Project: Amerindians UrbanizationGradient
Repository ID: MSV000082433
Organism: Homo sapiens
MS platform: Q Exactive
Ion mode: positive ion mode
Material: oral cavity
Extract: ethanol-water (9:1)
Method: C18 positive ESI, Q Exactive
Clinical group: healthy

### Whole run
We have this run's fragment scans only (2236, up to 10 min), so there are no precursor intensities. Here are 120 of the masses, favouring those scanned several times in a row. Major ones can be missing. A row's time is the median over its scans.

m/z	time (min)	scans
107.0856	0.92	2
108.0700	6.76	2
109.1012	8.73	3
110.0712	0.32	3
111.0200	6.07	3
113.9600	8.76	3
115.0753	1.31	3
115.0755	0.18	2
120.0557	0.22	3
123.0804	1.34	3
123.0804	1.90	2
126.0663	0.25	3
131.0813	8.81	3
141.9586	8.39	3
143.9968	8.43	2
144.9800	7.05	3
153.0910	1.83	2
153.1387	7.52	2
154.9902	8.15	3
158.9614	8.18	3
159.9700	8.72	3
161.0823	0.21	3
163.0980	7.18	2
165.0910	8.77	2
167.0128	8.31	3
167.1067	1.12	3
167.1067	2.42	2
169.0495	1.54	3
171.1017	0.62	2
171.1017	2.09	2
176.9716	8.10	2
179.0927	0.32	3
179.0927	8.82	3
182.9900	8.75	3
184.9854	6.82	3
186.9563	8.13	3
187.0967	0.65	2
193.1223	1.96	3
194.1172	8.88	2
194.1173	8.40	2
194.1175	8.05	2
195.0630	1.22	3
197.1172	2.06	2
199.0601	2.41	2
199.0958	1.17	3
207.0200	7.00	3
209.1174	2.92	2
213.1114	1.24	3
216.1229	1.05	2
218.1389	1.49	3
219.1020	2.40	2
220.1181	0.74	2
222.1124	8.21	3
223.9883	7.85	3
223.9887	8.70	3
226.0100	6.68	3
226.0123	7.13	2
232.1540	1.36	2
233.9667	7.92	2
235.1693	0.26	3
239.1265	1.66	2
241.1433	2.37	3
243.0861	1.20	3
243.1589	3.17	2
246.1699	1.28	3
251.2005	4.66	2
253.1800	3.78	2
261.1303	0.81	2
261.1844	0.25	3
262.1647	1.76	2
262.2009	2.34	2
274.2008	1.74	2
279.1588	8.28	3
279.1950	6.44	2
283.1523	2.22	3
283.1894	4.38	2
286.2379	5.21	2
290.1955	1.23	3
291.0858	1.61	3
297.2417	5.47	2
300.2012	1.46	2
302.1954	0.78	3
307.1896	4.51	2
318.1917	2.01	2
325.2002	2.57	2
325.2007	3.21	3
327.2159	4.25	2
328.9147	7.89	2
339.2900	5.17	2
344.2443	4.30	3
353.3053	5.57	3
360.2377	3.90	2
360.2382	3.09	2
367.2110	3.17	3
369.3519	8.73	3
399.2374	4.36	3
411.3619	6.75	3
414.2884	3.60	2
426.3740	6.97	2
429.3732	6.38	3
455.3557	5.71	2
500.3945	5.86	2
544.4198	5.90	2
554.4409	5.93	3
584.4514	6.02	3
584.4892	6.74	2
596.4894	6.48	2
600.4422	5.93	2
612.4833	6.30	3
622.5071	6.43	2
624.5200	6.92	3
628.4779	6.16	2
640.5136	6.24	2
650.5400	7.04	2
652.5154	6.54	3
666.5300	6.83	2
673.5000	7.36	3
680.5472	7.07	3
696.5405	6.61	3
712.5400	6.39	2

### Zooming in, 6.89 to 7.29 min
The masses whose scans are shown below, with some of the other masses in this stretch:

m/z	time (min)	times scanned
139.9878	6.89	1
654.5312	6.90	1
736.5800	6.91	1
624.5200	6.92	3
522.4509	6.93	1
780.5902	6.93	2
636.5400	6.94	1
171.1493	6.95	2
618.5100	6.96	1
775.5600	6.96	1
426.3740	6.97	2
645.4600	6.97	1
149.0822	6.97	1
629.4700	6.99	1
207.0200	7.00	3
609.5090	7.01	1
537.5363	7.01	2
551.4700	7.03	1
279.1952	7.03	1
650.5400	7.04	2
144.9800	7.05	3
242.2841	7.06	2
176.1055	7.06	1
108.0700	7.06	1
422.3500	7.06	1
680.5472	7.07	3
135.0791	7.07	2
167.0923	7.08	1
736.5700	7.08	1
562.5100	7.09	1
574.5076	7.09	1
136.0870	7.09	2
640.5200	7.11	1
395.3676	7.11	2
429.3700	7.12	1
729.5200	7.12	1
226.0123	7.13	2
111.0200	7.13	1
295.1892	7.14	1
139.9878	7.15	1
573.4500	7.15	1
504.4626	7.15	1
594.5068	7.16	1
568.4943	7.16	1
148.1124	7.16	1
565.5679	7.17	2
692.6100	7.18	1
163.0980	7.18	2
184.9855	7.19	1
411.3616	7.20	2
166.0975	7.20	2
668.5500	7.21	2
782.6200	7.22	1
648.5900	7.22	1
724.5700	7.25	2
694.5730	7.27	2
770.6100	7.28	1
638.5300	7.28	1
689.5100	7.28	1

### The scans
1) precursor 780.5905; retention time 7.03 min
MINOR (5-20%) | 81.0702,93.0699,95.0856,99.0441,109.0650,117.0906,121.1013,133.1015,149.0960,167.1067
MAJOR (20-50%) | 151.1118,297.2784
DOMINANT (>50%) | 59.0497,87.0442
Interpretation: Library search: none. No confident formula. Small ions: 109.0650 C7H9O+, 95.0856 C7H11+, 93.0699 C7H9+, 87.0442 C4H7O2+, 81.0702 C6H9+, 59.0497 C3H7O+.

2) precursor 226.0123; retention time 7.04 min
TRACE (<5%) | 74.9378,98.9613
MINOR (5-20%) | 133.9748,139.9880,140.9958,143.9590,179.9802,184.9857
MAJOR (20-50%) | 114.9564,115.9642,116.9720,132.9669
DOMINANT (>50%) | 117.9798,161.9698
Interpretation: Reads as inorganic or metal-containing ion.

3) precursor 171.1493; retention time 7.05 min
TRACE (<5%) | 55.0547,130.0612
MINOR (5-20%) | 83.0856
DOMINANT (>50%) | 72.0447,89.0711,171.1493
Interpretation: C9H19N2O+; most likely C9H18N2O as [M+H]+. No structure assigned.
Structure candidates for C9H18N2O [M+H]+, most likely first: 3-Cyclohexyl-1,1-dimethylurea, CN(C)C(=O)NC1CCCCC1, p=28% | not listed, p=72%
Assigned peaks: 171.1493 C9H19N2O+ precursor | 89.0711 C3H9N2O+ (loss of C6H10) | 83.0856 C6H11+ (loss of C3H8N2O) | 72.0447 C3H6NO+ (loss of C6H13N)

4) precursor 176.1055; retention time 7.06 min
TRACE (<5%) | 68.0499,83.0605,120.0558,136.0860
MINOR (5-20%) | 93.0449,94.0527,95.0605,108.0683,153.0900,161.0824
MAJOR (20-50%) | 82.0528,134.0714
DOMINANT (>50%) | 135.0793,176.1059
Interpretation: Best ion formula, uncertain: C9H15NNaO+. Another ion of the same compound would help confirm this.

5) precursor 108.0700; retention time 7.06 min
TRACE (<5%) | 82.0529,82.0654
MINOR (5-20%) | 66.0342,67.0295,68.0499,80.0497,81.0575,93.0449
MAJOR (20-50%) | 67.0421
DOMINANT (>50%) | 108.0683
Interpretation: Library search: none. No confident formula. Small ions: 93.0449 C5H5N2+, 80.0497 C5H6N+, 68.0499 C4H6N+, 67.0295 C3H3N2+, 66.0342 C4H4N+.

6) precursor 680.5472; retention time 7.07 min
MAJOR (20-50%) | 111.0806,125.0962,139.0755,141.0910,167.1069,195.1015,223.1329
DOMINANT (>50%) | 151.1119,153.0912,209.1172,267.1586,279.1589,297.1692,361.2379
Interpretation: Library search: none. Candidate ion formulas, none certain: C40H74NO7+ 0.81. If right, neutral C40H73NO7, [M+H]+. If C40H74NO7+: peaks explained: 361.2379 C22H33O4+, 297.1692 C16H25O5+, 279.1589 C16H23O4+, 267.1586 C15H23O4+, 223.1329 C13H19O3+, 209.1172 C12H17O3+, 195.1015 C11H15O3+, 167.1069 C10H15O2+, 153.0912 C9H13O2+, 151.1119 C10H15O+, 141.0910 C8H13O2+, 139.0755 C8H11O2+, 111.0806 C7H11O+.

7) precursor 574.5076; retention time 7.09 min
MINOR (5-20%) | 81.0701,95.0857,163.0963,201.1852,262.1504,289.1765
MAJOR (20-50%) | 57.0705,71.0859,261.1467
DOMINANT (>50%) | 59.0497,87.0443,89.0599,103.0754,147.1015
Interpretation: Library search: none. No confident formula. Small ions: 95.0857 C7H11+, 89.0599 C4H9O2+, 87.0443 C4H7O2+, 81.0701 C6H9+, 71.0859 C5H11+, 59.0497 C3H7O+, 57.0705 C4H9+. Possible markers: 89.0599 (polyethylene glycol unit).

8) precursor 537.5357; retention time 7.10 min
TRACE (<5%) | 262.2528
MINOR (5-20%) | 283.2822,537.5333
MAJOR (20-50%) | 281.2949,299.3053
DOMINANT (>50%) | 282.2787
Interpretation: Tentatively N-[2-(hexadecanoylamino)ethyl]hexadecanamide, CCCCCCCCCCCCCCCC(=O)NCCNC(=O)CCCCCCCCCCCCCCC or a related isomer (C34H68N2O2, [M+H]+). Likely class: Fatty Acyls.
Assigned peaks: 537.5333 C34H69N2O2+ precursor | 299.3053 C18H39N2O+ | 282.2787 C18H36NO+ | 281.2949 C18H37N2+

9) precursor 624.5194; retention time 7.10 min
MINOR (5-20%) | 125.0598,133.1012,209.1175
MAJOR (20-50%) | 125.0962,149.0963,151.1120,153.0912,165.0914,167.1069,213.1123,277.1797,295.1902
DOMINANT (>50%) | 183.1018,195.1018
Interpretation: Best ion formula, uncertain: C37H70NO6+.
Assigned peaks: 295.1902 C17H27O4+ | 277.1797 C17H25O3+ | 213.1123 C11H17O4+ | 209.1175 C12H17O3+ | 195.1018 C11H15O3+ | 183.1018 C10H15O3+ | 167.1069 C10H15O2+ | 165.0914 C10H13O2+ | 153.0912 C9H13O2+ | 151.1120 C10H15O+ | 125.0598 C7H9O2+

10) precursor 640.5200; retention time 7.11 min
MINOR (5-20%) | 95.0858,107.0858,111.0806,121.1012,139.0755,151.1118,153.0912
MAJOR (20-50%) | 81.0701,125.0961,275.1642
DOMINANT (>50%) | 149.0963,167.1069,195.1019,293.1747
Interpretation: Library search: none. No confident formula. Small ions: 111.0806 C7H11O+, 107.0858 C8H11+, 95.0858 C7H11+, 81.0701 C6H9+.

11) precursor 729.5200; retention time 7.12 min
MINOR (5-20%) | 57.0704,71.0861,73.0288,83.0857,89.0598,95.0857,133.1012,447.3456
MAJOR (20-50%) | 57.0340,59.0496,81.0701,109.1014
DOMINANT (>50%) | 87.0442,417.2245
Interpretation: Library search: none. Candidate ion formulas, none certain: C39H74N2O8P+ 0.08. Small ions: 109.1014 C8H13+, 95.0857 C7H11+, 89.0598 C4H9O2+, 87.0442 C4H7O2+, 83.0857 C6H11+, 81.0701 C6H9+, 73.0288 C3H5O2+, 71.0861 C5H11+, 59.0496 C3H7O+, 57.0704 C4H9+, 57.0340 C3H5O+.

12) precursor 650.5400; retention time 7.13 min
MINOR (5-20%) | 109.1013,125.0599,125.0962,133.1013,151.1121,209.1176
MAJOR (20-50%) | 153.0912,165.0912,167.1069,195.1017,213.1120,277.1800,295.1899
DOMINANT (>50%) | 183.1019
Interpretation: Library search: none. No confident formula. Small ions: 151.1121 C10H15O+, 109.1013 C8H13+.

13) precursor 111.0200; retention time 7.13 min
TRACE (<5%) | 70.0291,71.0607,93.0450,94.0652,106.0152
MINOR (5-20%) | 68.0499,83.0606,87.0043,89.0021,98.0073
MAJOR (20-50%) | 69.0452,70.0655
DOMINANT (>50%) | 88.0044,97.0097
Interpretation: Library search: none. No confident formula.

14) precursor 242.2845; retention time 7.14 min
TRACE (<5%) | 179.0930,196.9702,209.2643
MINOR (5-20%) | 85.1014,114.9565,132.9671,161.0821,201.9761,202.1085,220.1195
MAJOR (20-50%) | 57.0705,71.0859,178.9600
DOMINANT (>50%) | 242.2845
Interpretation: The ion is C16H36N+.

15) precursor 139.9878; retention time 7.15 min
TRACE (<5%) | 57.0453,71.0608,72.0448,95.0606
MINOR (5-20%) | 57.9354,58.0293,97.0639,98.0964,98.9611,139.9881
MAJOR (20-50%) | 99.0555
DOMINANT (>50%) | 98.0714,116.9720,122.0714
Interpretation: Reads as inorganic or metal-containing ion. A better scan would help confirm this.

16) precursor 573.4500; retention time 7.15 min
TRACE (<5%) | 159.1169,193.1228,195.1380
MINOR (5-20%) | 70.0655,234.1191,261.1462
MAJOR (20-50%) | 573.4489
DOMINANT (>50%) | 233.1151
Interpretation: Best ion formula, uncertain: C34H62NaO5+. Another ion of the same compound would help confirm this.
Assigned peaks: 573.4489 C34H62NaO5+ precursor | 261.1462 C14H22NaO3+ | 233.1151 C12H18NaO3+

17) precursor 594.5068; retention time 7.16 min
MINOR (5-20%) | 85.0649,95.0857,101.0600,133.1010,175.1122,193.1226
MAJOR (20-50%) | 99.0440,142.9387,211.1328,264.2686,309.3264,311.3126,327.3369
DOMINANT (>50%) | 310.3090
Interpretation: Best ion formula, uncertain: C36H68NO5+. A better scan would help confirm this.
Assigned peaks: 310.3090 C20H40NO+ | 264.2686 C18H34N+ | 211.1328 C12H19O3+ | 193.1226 C12H17O2+ | 175.1122 C12H15O+ | 101.0600 C5H9O2+ | 99.0440 C5H7O2+ | 95.0857 C7H11+ | 85.0649 C5H9O+

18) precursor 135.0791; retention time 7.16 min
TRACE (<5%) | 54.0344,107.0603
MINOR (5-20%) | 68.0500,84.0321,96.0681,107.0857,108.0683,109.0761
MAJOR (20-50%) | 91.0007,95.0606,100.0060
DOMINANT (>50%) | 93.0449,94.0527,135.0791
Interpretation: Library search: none. No confident formula. Precursor loses HCN to 108.0683. Small ions: 107.0857 C8H11+, 95.0606 C5H7N2+, 93.0449 C5H5N2+, 68.0500 C4H6N+.

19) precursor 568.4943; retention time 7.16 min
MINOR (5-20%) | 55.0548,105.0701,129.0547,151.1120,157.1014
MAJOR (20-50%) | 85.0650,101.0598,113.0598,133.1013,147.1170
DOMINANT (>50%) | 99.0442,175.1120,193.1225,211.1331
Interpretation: The ion is C34H66NO5+. Likely class: Carboxylic acids and derivatives. A better scan would help confirm this.
Assigned peaks: 211.1331 C12H19O3+ | 193.1225 C12H17O2+ | 175.1120 C12H15O+ | 157.1014 C12H13+ | 151.1120 C10H15O+ | 147.1170 C11H15+ | 129.0547 C6H9O3+ | 113.0598 C6H9O2+ | 105.0701 C8H9+ | 101.0598 C5H9O2+ | 99.0442 C5H7O2+ | 85.0650 C5H9O+ | 55.0548 C4H7+

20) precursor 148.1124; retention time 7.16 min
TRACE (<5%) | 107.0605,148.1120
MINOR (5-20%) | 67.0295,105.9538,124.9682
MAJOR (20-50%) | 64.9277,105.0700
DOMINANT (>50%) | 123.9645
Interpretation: The ion is C10H14N+. A better scan would help confirm this. Some main peaks are unassigned, so the spectrum may be mixed.

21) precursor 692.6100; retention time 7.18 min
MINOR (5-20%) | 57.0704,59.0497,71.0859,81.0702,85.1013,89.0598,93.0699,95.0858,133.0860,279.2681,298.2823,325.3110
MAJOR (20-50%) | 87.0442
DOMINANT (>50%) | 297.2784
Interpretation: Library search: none. Candidate ion formulas, none certain: C43H83NO3P+ 0.13. Small ions: 95.0858 C7H11+, 93.0699 C7H9+, 89.0598 C4H9O2+, 87.0442 C4H7O2+, 85.1013 C6H13+, 81.0702 C6H9+, 71.0859 C5H11+, 59.0497 C3H7O+, 57.0704 C4H9+.

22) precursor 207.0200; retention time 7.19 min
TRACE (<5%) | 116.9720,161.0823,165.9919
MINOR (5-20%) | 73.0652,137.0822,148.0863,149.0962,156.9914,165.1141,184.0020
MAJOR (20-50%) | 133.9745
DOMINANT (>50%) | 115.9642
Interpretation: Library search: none. No confident formula.

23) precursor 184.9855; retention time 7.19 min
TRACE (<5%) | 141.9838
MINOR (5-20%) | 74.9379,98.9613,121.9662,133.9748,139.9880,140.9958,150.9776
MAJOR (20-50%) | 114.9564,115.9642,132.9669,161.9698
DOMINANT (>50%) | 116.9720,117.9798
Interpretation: Reads as inorganic or metal-containing ion.

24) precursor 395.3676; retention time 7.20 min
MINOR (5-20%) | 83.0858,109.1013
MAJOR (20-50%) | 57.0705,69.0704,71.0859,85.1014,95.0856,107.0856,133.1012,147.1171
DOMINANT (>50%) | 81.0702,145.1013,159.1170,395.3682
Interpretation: C29H47+; most likely C29H50O2 as [M+H-2H2O]+. No structure assigned. Likely class: Steroids and steroid derivatives.
Assigned peaks: 395.3682 C29H47+ precursor | 159.1170 C12H15+ | 147.1171 C11H15+ | 145.1013 C11H13+ | 109.1013 C8H13+ | 107.0856 C8H11+ | 95.0856 C7H11+ | 85.1014 C6H13+ | 83.0858 C6H11+ | 81.0702 C6H9+ | 71.0859 C5H11+ | 69.0704 C5H9+ | 57.0705 C4H9+

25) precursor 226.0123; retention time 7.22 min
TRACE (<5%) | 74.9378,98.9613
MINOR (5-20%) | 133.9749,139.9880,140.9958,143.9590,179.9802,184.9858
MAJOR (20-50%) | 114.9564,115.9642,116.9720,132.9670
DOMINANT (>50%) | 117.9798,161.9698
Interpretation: Reads as inorganic or metal-containing ion.

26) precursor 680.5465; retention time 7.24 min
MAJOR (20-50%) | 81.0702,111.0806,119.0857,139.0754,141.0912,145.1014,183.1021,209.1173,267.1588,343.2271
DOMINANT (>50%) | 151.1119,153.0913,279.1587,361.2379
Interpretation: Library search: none. Candidate ion formulas, none certain: C40H74NO7+ 0.86. If right, neutral C40H73NO7, [M+H]+. If C40H74NO7+: assigned product ions: 361.2379 C22H33O4+, 343.2271 C22H31O3+, 279.1587 C16H23O4+, 267.1588 C15H23O4+, 209.1173 C12H17O3+, 183.1021 C10H15O3+, 153.0913 C9H13O2+, 151.1119 C10H15O+, 145.1014 C11H13+, 141.0912 C8H13O2+, 139.0754 C8H11O2+, 119.0857 C9H11+, 111.0806 C7H11O+, 81.0702 C6H9+.

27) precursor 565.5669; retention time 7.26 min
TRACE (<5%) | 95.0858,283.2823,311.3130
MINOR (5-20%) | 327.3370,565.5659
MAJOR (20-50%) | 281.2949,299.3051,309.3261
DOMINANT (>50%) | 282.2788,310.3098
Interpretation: Likely N-[2-(hexadecanoylamino)ethyl]octadecanamide, CCCCCCCCCCCCCCCCCC(=O)NCCNC(=O)CCCCCCCCCCCCCCC or a close isomer (C36H72N2O2, [M+H]+). Likely class: Fatty Acyls.
Assigned peaks: 565.5659 C36H73N2O2+ precursor | 327.3370 C20H43N2O+ | 310.3098 C20H40NO+ | 309.3261 C20H41N2+ | 299.3051 C18H39N2O+ | 282.2788 C18H36NO+ | 281.2949 C18H37N2+

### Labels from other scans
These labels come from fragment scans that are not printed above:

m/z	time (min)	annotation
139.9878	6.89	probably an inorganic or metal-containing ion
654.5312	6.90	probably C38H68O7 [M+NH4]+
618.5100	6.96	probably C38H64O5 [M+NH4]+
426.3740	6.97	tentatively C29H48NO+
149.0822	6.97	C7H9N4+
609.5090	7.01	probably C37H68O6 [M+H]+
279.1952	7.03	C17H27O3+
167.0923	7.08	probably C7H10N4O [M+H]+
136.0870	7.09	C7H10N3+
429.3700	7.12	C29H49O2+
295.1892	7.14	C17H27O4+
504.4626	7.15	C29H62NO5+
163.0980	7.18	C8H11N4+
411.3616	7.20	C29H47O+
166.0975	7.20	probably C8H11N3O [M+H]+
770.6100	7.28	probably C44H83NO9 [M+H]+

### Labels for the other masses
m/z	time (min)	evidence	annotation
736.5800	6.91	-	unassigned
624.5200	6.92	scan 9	tentatively C37H70NO6+
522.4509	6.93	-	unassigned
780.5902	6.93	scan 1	unassigned
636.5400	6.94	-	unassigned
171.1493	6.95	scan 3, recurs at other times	probably C9H18N2O [M+H]+ (perhaps background, or a peak's tail)
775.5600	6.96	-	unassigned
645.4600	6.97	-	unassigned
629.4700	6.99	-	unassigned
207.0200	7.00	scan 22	unassigned
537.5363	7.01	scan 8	tentatively N-[2-(hexadecanoylamino)ethyl]hexadecanamide or an isomer, C34H68N2O2 [M+H]+, usually a lab contaminant
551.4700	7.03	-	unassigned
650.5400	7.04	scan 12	unassigned
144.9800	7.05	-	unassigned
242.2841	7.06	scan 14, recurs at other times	probably C16H36N+ (perhaps background, or a peak's tail)
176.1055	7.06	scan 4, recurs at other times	tentatively C9H15NNaO+ (perhaps background, or a peak's tail)
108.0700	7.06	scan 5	unassigned
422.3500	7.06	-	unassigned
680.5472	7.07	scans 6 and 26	unassigned
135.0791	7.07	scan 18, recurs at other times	unassigned (perhaps background, or a peak's tail)
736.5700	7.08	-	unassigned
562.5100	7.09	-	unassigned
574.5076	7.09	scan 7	unassigned
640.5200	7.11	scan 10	unassigned
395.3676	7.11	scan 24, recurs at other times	probably C29H50O2 [M+H-2H2O]+ (perhaps background, or a peak's tail)
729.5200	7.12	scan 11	unassigned
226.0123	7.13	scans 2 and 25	probably an inorganic or metal-containing ion
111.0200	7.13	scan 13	unassigned
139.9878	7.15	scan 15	probably an inorganic or metal-containing ion
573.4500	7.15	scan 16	tentatively C34H62NaO5+
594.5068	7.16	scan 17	tentatively C36H68NO5+
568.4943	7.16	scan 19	probably C34H66NO5+
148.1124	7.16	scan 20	probably C10H14N+ (the spectrum may be mixed)
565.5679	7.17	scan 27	likely N-[2-(hexadecanoylamino)ethyl]octadecanamide or an isomer, C36H72N2O2 [M+H]+, usually a lab contaminant
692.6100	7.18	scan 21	unassigned
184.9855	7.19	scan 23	probably an inorganic or metal-containing ion
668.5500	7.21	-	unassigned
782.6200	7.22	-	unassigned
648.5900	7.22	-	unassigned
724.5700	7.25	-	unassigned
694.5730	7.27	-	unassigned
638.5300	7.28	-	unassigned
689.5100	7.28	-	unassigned